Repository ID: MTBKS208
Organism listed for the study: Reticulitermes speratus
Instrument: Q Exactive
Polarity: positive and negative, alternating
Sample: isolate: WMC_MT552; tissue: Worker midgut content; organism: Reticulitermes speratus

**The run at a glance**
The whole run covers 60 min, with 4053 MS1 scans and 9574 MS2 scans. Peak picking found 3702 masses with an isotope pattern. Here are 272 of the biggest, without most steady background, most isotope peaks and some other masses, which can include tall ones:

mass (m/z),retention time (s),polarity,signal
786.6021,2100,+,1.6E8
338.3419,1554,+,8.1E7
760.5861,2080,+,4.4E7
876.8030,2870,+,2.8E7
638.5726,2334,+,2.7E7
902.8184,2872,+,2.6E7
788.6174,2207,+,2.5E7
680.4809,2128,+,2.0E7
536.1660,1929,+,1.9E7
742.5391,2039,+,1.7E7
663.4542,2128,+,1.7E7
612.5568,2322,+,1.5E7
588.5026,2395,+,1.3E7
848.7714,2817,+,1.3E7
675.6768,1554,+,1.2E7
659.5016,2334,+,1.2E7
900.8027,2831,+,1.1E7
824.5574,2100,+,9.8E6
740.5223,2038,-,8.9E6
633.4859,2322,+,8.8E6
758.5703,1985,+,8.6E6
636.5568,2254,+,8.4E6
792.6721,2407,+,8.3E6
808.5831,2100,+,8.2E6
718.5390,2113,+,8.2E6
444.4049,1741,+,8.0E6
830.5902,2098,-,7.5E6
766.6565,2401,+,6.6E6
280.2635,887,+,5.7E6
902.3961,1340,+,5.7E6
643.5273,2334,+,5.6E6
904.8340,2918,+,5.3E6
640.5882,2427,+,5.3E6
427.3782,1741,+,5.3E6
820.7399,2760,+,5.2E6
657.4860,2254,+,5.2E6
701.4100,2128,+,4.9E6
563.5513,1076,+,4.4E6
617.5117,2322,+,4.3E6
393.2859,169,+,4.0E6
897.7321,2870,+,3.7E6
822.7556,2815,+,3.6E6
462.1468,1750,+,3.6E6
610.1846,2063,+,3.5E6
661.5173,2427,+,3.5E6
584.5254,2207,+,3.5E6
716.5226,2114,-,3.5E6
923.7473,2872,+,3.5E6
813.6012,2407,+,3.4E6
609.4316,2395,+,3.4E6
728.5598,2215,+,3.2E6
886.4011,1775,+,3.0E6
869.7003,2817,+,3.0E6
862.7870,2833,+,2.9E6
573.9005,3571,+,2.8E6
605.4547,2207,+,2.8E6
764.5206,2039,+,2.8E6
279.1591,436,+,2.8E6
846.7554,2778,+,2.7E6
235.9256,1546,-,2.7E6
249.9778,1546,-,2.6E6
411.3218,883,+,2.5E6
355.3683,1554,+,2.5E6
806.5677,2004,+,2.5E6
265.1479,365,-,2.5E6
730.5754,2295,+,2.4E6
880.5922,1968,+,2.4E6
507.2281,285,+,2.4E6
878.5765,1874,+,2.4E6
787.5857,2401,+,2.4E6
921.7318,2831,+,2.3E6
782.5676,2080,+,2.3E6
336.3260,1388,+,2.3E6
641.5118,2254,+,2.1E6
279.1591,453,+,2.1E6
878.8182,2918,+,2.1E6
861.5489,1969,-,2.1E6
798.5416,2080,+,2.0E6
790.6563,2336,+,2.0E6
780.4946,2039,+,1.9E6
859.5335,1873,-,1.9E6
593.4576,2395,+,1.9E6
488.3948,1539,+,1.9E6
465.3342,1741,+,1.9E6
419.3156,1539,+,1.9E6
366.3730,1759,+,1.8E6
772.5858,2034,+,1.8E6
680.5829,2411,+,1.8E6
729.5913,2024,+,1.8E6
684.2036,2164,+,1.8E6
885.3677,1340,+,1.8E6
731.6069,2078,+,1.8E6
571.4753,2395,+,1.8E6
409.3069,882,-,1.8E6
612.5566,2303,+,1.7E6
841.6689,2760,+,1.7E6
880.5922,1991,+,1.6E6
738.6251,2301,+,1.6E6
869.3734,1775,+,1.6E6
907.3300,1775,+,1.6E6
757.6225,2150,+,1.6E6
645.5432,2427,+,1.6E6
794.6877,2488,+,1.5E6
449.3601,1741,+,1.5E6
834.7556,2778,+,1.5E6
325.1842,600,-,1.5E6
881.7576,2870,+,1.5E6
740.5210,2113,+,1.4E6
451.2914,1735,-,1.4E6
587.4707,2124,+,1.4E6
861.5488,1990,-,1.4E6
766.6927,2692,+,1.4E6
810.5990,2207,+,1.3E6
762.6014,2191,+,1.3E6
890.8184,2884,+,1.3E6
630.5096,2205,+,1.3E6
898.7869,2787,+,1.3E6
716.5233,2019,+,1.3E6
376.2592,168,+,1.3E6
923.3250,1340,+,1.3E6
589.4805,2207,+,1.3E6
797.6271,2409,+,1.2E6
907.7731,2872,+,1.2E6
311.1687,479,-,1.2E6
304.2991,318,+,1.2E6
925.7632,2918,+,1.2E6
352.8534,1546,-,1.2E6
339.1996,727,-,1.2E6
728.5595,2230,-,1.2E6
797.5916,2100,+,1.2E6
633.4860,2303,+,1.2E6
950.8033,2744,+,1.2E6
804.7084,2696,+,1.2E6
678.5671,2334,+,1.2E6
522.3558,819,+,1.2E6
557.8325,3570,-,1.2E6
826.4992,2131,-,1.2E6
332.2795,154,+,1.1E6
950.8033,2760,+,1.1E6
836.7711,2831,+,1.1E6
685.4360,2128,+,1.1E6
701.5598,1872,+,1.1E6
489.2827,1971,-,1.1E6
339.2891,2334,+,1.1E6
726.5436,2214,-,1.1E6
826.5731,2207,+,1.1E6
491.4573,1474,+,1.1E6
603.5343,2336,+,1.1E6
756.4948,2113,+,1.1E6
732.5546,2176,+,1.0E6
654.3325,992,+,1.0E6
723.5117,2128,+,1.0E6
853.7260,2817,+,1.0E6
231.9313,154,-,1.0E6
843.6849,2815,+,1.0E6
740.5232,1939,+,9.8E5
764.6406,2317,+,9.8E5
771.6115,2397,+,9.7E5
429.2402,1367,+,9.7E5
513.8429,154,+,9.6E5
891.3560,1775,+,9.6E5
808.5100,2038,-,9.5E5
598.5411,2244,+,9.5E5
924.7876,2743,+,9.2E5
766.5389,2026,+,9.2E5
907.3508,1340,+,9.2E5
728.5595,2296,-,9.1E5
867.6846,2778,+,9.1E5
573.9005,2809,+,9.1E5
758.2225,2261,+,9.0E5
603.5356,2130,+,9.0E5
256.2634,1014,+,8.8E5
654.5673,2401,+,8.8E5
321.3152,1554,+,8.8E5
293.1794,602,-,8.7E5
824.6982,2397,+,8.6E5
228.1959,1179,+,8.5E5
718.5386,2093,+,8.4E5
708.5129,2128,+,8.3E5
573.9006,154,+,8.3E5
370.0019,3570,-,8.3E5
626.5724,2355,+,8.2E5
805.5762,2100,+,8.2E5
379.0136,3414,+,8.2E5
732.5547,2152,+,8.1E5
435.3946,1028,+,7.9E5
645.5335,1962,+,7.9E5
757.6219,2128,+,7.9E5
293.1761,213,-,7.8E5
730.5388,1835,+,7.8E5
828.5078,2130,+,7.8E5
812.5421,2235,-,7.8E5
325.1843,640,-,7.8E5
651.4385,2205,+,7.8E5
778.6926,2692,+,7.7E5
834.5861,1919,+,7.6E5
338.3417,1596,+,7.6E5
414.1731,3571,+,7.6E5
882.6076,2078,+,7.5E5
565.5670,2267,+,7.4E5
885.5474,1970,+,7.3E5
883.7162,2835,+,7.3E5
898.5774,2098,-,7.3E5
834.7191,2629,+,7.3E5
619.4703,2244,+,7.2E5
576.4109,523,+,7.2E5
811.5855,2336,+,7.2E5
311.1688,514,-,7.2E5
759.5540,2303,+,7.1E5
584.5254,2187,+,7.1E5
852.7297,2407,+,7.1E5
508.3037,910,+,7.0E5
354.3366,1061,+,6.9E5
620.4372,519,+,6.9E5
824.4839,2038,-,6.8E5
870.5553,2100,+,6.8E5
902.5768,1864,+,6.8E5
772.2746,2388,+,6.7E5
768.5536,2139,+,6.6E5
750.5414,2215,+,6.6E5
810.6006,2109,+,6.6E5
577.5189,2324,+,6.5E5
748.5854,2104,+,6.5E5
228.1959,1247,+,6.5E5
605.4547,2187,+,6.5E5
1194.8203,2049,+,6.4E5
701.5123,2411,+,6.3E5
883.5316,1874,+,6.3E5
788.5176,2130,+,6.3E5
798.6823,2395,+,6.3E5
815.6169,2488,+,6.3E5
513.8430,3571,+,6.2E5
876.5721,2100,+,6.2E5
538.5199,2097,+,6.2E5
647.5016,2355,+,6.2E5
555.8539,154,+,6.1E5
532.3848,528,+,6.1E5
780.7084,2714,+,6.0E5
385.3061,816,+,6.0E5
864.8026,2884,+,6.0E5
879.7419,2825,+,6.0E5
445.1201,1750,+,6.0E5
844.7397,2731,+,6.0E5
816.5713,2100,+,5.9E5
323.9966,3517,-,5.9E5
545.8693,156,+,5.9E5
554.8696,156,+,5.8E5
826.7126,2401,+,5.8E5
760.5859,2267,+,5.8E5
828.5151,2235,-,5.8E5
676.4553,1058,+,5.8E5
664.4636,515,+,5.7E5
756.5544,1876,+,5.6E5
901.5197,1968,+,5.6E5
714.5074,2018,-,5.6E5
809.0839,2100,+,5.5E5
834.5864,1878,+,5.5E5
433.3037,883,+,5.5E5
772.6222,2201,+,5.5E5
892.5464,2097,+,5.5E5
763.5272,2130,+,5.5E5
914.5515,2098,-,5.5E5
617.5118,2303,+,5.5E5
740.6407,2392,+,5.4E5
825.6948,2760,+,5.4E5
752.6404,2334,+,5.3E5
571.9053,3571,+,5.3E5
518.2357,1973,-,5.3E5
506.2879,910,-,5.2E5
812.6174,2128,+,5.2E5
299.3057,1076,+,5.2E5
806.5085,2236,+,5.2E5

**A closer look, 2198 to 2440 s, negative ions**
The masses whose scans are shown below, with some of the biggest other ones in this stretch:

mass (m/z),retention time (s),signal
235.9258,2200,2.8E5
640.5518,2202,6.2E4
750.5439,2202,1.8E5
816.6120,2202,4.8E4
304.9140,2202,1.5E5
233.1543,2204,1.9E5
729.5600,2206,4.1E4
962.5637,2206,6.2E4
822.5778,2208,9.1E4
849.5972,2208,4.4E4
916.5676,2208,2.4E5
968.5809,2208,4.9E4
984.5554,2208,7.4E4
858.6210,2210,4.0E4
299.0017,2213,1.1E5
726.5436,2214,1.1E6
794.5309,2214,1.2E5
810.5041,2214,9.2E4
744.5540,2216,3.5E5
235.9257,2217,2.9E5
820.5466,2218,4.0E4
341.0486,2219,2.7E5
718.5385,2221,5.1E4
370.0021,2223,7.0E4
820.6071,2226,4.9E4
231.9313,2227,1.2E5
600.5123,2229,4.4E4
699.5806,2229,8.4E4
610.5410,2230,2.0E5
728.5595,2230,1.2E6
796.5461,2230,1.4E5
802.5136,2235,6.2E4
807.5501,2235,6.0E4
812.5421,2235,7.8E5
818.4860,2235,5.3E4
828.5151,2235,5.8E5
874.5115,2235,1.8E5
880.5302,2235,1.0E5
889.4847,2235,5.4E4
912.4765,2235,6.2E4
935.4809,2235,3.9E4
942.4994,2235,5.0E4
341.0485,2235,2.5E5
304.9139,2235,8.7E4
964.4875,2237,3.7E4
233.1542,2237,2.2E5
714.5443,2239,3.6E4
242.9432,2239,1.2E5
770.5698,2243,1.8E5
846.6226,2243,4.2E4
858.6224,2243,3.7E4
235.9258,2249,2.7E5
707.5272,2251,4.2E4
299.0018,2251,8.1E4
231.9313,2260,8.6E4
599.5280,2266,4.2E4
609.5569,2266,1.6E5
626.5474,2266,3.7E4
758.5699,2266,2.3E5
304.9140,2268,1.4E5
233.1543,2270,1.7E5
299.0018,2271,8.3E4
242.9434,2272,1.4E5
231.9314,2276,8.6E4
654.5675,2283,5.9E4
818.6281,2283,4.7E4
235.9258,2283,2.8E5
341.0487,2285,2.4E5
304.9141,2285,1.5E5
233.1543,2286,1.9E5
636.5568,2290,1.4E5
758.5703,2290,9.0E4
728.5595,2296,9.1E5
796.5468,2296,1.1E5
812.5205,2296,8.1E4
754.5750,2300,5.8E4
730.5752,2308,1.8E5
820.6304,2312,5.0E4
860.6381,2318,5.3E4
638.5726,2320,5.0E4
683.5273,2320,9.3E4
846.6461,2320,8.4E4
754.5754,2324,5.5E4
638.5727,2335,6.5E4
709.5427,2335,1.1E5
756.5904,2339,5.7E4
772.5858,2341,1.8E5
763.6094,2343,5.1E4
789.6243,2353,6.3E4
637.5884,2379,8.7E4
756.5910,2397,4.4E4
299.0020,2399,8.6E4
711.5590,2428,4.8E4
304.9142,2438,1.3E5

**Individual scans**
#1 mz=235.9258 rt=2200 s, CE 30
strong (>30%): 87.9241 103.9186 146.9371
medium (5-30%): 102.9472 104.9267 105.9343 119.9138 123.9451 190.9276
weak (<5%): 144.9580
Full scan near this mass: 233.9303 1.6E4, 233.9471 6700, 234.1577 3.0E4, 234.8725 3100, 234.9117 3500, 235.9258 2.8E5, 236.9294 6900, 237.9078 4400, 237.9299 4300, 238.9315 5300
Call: Likely inorganic or metal-containing ion. Estimated probability 0.80.

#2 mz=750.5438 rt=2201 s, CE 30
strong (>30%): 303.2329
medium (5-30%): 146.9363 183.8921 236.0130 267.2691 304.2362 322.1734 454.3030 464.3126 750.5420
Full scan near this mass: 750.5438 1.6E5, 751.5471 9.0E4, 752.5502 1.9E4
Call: Lipid PE O-38:5 (C43H78NO7P, [M-H]-); chains and positions are not fixed. Estimated probability 0.91.
Peak formulas, by exact mass: 236.0130 = C10H7NO4P-; 303.2329 = C20H31O2-; 750.5420 = C43H77NO7P- precursor

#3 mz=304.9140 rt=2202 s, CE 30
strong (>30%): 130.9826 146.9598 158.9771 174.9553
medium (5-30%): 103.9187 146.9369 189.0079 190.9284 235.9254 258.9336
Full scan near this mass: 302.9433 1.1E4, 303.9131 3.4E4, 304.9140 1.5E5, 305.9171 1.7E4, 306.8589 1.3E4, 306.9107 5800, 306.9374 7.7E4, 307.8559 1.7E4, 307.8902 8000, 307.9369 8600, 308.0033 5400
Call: Likely inorganic or metal-containing ion. Estimated probability 0.80.

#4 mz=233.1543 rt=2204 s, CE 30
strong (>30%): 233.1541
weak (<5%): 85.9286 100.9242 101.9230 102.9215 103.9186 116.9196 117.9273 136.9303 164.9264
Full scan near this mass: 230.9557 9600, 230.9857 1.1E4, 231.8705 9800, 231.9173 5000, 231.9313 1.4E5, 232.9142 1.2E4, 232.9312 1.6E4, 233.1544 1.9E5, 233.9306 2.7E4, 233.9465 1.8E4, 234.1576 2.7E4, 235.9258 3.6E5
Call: Likely inorganic or metal-containing ion. Estimated probability 0.80.

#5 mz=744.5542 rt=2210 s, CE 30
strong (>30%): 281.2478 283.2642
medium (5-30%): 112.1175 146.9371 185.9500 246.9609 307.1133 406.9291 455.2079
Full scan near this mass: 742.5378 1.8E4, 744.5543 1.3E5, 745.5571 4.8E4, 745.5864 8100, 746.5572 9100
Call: The ion is C41H79NO8P-.

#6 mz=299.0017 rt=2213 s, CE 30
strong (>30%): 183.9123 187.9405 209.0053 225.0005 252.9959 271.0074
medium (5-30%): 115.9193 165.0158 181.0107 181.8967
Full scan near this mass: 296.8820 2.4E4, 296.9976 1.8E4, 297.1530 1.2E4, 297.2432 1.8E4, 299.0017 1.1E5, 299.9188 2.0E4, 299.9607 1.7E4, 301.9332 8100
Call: Mass differences fit CO to 271.0074, CH2O2 to 252.9959. Formula: undetermined. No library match.

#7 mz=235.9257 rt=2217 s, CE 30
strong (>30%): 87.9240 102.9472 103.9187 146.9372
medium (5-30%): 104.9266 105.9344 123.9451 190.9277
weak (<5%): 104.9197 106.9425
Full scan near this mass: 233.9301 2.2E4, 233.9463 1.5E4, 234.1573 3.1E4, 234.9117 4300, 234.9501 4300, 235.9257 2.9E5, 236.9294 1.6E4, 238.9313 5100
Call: Likely inorganic or metal-containing ion. Estimated probability 0.80.

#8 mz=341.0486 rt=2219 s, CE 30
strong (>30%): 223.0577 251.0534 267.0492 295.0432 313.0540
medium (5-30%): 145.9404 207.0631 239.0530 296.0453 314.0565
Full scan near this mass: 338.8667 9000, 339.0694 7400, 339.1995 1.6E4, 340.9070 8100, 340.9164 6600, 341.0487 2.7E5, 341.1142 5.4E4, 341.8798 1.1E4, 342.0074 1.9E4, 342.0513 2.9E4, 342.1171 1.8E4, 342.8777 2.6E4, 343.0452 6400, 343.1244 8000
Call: Mass differences fit CO to 313.0540, CH2O2 to 295.0432, C2H2O3 to 267.0492. Tentative formulas, best first: C10H17N2O7S2- 0.35. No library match.

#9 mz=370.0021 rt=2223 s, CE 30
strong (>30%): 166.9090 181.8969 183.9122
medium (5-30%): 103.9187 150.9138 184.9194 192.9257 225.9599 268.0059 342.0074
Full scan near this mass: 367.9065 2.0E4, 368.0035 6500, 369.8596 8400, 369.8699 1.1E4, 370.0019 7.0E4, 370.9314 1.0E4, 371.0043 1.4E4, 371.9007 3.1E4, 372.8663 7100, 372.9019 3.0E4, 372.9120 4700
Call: Likely inorganic or metal-containing ion. Estimated probability 0.80.

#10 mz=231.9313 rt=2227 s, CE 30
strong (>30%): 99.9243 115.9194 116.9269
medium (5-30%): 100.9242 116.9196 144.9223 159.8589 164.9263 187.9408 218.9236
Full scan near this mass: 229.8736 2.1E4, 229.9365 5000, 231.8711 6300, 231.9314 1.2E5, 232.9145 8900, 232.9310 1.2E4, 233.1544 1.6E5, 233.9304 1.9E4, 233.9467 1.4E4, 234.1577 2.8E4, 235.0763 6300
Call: Likely inorganic or metal-containing ion. Estimated probability 0.80.

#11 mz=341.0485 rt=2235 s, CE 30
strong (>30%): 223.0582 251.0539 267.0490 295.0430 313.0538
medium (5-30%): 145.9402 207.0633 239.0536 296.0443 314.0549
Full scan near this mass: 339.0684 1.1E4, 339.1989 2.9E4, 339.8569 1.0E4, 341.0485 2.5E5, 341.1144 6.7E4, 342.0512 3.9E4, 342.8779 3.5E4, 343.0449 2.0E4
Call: The ion is best explained as C10H17N2O7S2-.
Peak formulas, by exact mass: 239.0536 = C7H15N2O3S2-; 251.0539 = C8H15N2O3S2- (loss of C2H2O4); 267.0490 = C8H15N2O4S2- (loss of C2H2O3); 295.0430 = C9H15N2O5S2- (loss of CH2O2); 313.0538 = C9H17N2O6S2- (loss of CO)

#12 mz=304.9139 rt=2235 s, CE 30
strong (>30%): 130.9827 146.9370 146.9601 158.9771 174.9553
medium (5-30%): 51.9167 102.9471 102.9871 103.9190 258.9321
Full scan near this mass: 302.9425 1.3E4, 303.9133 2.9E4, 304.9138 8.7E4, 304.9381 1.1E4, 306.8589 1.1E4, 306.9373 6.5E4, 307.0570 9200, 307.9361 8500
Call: Likely inorganic or metal-containing ion. Estimated probability 0.80.

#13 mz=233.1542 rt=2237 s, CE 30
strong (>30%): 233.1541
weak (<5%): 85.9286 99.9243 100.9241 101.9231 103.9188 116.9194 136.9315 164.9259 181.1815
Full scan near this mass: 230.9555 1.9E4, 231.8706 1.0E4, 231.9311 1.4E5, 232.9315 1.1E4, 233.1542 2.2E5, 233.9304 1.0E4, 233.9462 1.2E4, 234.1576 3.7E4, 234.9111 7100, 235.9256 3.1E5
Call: Likely inorganic or metal-containing ion. This scan alone may not settle the call. Estimated probability 0.78.

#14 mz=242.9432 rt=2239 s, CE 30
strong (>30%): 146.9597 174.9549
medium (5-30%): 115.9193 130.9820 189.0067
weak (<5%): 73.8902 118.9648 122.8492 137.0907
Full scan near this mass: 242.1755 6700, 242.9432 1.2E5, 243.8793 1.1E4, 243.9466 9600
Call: Likely inorganic or metal-containing ion. This scan alone may not settle the call. Estimated probability 0.78.

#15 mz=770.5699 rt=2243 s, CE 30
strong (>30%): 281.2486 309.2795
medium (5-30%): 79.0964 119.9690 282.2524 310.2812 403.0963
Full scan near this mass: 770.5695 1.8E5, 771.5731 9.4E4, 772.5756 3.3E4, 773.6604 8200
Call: Likely formula C43H82NO8P ([M-H]-, ion C43H81NO8P-). Estimated probability 0.96. Class: Glycerophospholipids.
Peak formulas, by exact mass: 281.2486 = C18H33O2-

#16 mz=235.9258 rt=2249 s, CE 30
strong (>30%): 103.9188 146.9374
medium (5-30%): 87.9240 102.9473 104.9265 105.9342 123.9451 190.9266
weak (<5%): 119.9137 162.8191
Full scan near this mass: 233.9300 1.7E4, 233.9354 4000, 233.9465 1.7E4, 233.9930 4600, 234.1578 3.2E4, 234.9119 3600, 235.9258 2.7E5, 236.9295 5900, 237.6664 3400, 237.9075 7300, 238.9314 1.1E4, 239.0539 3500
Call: Likely inorganic or metal-containing ion. Estimated probability 0.80.

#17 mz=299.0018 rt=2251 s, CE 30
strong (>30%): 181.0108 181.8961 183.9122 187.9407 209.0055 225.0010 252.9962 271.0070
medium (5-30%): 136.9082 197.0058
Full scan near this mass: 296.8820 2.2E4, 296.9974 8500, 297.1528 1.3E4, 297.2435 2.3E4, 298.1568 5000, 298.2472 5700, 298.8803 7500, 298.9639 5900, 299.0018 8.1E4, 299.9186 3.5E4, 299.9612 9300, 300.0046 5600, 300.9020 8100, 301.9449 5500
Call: Mass differences fit CO to 271.0070, CH2O2 to 252.9962, C2H2O3 to 225.0010. Formula: undetermined. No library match.

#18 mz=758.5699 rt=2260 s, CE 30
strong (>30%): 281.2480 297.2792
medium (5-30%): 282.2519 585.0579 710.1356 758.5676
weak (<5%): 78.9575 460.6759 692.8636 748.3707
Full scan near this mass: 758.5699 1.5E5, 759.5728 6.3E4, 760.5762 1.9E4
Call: Lipid: PE 18:1_19:0 (C42H82NO8P, [M-H]-).

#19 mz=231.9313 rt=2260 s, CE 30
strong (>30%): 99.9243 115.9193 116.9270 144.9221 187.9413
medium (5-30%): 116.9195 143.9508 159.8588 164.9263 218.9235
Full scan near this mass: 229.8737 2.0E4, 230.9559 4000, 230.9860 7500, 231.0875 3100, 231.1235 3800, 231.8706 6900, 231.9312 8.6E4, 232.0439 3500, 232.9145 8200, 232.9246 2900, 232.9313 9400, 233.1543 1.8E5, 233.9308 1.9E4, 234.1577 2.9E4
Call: Likely inorganic or metal-containing ion. Estimated probability 0.80.

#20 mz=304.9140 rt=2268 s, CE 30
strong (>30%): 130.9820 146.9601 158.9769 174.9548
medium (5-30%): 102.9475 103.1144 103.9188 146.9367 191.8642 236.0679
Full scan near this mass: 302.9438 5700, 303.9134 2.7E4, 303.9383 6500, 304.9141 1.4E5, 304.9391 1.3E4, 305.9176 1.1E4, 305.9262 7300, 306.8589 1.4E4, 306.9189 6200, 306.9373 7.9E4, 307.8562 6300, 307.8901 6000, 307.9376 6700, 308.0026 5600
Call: Likely inorganic or metal-containing ion. Estimated probability 0.80.

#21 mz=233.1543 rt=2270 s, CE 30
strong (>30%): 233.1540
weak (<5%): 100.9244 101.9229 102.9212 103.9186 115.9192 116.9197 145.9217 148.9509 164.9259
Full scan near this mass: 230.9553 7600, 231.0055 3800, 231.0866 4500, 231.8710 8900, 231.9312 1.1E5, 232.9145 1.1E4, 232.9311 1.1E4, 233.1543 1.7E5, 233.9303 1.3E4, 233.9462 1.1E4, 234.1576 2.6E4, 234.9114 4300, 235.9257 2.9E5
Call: Likely inorganic or metal-containing ion. Estimated probability 0.80.

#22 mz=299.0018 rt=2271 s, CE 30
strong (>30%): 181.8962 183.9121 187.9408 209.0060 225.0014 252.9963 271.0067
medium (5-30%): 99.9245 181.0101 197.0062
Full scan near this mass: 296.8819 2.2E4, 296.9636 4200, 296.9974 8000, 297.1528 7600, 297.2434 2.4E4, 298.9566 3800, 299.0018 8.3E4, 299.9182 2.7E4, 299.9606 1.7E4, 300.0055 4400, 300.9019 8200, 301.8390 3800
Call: Mass differences fit CO to 271.0067, CH2O2 to 252.9963, C2H2O3 to 225.0014. Formula: undetermined. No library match.

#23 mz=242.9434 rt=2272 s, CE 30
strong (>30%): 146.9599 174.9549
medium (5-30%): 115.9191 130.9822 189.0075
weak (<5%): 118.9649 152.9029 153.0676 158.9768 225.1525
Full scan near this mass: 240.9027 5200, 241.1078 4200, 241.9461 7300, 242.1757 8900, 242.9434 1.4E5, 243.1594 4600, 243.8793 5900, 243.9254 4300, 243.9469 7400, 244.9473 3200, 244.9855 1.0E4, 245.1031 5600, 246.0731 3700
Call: Likely inorganic or metal-containing ion. This scan alone may not settle the call. Estimated probability 0.78.

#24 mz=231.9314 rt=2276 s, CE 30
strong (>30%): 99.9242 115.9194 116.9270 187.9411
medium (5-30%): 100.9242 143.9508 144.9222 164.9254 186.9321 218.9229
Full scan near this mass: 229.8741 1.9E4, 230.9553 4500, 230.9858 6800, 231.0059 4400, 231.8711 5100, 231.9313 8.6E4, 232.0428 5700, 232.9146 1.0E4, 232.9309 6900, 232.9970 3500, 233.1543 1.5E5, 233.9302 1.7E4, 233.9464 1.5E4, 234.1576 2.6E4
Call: Likely inorganic or metal-containing ion. Estimated probability 0.80.

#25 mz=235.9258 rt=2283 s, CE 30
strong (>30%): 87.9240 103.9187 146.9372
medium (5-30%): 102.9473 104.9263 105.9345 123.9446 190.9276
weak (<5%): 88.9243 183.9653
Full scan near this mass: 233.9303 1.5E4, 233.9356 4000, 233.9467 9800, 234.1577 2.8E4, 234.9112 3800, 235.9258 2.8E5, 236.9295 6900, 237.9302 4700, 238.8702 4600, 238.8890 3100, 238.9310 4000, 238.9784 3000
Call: Likely inorganic or metal-containing ion. Estimated probability 0.80.

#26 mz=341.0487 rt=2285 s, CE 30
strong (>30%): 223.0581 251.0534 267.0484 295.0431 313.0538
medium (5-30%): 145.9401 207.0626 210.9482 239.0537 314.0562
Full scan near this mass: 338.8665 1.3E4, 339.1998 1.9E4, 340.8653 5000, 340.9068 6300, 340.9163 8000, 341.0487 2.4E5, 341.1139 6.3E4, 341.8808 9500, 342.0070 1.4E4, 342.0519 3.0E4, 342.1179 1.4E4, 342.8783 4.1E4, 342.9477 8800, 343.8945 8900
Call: Mass differences fit CO to 313.0538, CH2O2 to 295.0431, C2H2O3 to 267.0484. Tentative formulas, best first: C10H17N2O7S2- 0.51. Assuming C10H17N2O7S2-: assigned ions: 313.0538 C9H17N2O6S2-, 295.0431 C9H15N2O5S2-, 267.0484 C8H15N2O4S2-, 251.0534 C8H15N2O3S2-, 239.0537 C7H15N2O3S2-, 207.0626 C6H11N2O6-. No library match.

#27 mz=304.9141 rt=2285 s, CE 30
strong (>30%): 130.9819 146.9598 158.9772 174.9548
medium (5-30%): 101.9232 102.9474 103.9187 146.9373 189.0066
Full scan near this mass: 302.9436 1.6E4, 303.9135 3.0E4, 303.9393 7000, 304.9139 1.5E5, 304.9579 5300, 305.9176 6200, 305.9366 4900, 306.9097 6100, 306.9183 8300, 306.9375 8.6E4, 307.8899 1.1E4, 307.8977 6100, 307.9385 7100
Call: Likely inorganic or metal-containing ion. Estimated probability 0.80.

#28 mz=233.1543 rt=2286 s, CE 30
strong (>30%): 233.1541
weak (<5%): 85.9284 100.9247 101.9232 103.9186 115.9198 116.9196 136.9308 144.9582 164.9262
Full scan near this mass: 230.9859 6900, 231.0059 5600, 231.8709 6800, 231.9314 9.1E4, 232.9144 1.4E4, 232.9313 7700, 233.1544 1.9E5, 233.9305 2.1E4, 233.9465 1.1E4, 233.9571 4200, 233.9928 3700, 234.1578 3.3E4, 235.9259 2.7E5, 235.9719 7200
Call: Likely inorganic or metal-containing ion. Estimated probability 0.80.

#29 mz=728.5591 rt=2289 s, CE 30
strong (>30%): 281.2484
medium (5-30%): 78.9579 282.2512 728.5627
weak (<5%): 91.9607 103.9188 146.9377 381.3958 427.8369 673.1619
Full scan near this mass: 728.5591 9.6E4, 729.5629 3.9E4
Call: Tentative composition C41H79NO7P-.

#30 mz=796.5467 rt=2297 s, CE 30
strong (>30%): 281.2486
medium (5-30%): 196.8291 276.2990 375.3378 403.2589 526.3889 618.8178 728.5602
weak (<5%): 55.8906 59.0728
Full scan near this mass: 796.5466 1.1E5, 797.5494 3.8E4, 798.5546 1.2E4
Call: Likely the lipid PE O-36:2 (C41H80NO7P, [M-H+HCOONa]-). Another ion of the same compound would help confirm this. Estimated probability 0.89.
Peak formulas, by exact mass: 281.2486 = C18H33O2-

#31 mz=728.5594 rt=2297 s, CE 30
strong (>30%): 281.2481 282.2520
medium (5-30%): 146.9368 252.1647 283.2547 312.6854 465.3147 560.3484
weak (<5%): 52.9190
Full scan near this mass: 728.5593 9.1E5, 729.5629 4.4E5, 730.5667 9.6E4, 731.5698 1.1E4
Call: Comes out with scan 30, and together they fit one molecule, C41H80NO7P, as [M-H+HCOONa]- there and [M-H]- here. The ion is then C41H79NO7P-.

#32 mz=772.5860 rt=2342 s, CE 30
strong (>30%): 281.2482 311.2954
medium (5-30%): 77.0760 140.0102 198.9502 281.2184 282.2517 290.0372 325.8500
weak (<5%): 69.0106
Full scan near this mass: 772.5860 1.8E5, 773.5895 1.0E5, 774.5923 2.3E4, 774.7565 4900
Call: The ion is C43H83NO8P-.

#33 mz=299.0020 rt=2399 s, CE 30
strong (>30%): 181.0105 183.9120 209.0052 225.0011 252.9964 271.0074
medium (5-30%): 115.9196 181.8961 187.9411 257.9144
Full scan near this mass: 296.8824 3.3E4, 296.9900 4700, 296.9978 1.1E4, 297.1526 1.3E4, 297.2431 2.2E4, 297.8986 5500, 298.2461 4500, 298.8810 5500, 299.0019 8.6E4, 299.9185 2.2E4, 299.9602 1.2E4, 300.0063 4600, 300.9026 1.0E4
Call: Mass differences fit CO to 271.0074, CH2O2 to 252.9964. Formula: undetermined. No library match.

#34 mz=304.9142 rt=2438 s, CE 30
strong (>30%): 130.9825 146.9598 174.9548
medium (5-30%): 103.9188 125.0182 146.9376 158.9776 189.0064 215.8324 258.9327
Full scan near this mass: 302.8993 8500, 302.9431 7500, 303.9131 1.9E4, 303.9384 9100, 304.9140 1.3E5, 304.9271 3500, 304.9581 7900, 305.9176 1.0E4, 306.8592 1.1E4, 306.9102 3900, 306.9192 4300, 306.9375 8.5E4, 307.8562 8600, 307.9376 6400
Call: Likely inorganic or metal-containing ion. Estimated probability 0.80.

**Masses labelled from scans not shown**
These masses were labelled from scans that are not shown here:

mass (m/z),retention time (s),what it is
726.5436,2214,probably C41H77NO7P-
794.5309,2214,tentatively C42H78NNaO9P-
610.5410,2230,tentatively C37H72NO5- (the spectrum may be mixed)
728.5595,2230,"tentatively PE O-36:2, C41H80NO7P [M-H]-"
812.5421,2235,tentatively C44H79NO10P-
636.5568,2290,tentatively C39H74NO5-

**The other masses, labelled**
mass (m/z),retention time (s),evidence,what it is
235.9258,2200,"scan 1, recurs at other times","probably an inorganic or metal-containing ion (perhaps background, or a peak's tail)"
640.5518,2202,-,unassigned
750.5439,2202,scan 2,"PE O-38:5, C43H78NO7P [M-H]-"
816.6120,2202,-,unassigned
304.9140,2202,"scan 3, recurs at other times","probably an inorganic or metal-containing ion (perhaps background, or a peak's tail)"
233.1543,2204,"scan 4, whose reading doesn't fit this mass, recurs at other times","unassigned (perhaps background, or a peak's tail)"
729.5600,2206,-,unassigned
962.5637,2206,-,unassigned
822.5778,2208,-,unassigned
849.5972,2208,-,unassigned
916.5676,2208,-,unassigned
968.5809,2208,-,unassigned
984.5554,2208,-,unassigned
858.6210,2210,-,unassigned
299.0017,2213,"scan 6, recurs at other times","unassigned (perhaps background, or a peak's tail)"
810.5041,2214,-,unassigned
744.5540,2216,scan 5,probably C41H79NO8P-
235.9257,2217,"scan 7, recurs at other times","probably an inorganic or metal-containing ion (perhaps background, or a peak's tail)"
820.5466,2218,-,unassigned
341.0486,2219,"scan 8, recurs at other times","unassigned (perhaps background, or a peak's tail)"
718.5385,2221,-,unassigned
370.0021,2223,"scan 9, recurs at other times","probably an inorganic or metal-containing ion (perhaps background, or a peak's tail)"
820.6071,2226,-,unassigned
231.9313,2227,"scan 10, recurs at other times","probably an inorganic or metal-containing ion (perhaps background, or a peak's tail)"
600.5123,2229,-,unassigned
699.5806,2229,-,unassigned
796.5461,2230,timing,probably [M-H+HCOONa]- of the molecule that gives 728.5595 (tentatively PE O-36:2)
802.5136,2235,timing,probably [M+Cl]- of the molecule that gives 812.5421 (tentatively C43H78NO8P)
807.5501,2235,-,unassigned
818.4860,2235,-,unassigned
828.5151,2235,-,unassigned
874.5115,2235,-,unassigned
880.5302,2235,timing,probably [M+HCOO+HCOONa]- of the molecule that gives 812.5421 (tentatively C43H78NO8P)
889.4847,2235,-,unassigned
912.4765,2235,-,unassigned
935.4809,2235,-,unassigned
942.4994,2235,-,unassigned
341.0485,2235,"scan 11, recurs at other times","C10H17N2O7S2- (perhaps background, or a peak's tail)"
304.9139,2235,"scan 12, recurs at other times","probably an inorganic or metal-containing ion (perhaps background, or a peak's tail)"
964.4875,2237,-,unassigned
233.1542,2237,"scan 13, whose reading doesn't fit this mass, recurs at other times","unassigned (perhaps background, or a peak's tail)"
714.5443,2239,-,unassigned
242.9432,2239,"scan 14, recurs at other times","probably an inorganic or metal-containing ion (perhaps background, or a peak's tail)"
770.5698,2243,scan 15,probably C43H82NO8P [M-H]-
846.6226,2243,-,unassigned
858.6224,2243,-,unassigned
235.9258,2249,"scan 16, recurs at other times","probably an inorganic or metal-containing ion (perhaps background, or a peak's tail)"
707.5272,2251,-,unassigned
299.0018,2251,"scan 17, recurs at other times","unassigned (perhaps background, or a peak's tail)"
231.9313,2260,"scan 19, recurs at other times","probably an inorganic or metal-containing ion (perhaps background, or a peak's tail)"
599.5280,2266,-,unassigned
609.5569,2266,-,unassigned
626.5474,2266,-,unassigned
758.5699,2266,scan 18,"PE 18:1_19:0, C42H82NO8P [M-H]-"
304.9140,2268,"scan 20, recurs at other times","probably an inorganic or metal-containing ion (perhaps background, or a peak's tail)"
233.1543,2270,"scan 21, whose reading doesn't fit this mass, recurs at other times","unassigned (perhaps background, or a peak's tail)"
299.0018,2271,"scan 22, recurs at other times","unassigned (perhaps background, or a peak's tail)"
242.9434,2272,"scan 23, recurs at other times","probably an inorganic or metal-containing ion (perhaps background, or a peak's tail)"
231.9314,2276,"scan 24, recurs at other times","probably an inorganic or metal-containing ion (perhaps background, or a peak's tail)"
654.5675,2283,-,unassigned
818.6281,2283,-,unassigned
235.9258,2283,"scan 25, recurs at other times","probably an inorganic or metal-containing ion (perhaps background, or a peak's tail)"
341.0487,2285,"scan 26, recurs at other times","unassigned (perhaps background, or a peak's tail)"
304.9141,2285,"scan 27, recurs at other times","probably an inorganic or metal-containing ion (perhaps background, or a peak's tail)"
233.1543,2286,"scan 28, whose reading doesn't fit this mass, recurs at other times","unassigned (perhaps background, or a peak's tail)"
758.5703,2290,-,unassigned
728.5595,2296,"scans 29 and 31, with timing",probably [M-H]- of the molecule that gives 796.5468 (likely PE O-36:2)
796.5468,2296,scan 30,"likely PE O-36:2, C41H80NO7P [M-H+HCOONa]-"
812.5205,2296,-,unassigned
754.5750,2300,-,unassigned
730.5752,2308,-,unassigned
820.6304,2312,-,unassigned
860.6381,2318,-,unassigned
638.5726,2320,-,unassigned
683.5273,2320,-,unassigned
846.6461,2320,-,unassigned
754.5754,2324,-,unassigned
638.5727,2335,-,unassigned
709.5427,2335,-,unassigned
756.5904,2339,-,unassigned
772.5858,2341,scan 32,probably C43H83NO8P-
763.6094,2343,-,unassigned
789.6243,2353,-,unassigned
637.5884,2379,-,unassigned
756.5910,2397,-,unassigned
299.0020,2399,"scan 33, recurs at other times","unassigned (perhaps background, or a peak's tail)"
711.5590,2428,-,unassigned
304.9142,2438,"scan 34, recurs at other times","probably an inorganic or metal-containing ion (perhaps background, or a peak's tail)"

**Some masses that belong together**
- At 2230 s, 2 masses probably come from one molecule, tentatively PE O-36:2 (C41H80NO7P): 728.5595 [M-H]- and 796.5461 [M-H+HCOONa]-.
- At 2235 s, 3 masses probably come from one molecule, C43H78NO8P: 812.5421 [M+HCOO]-, 802.5136 [M+Cl]- and 880.5302 [M+HCOO+HCOONa]-.
- At 2296 s, 2 masses probably come from one molecule, likely PE O-36:2 (C41H80NO7P): 796.5468 [M-H+HCOONa]- and 728.5595 [M-H]-.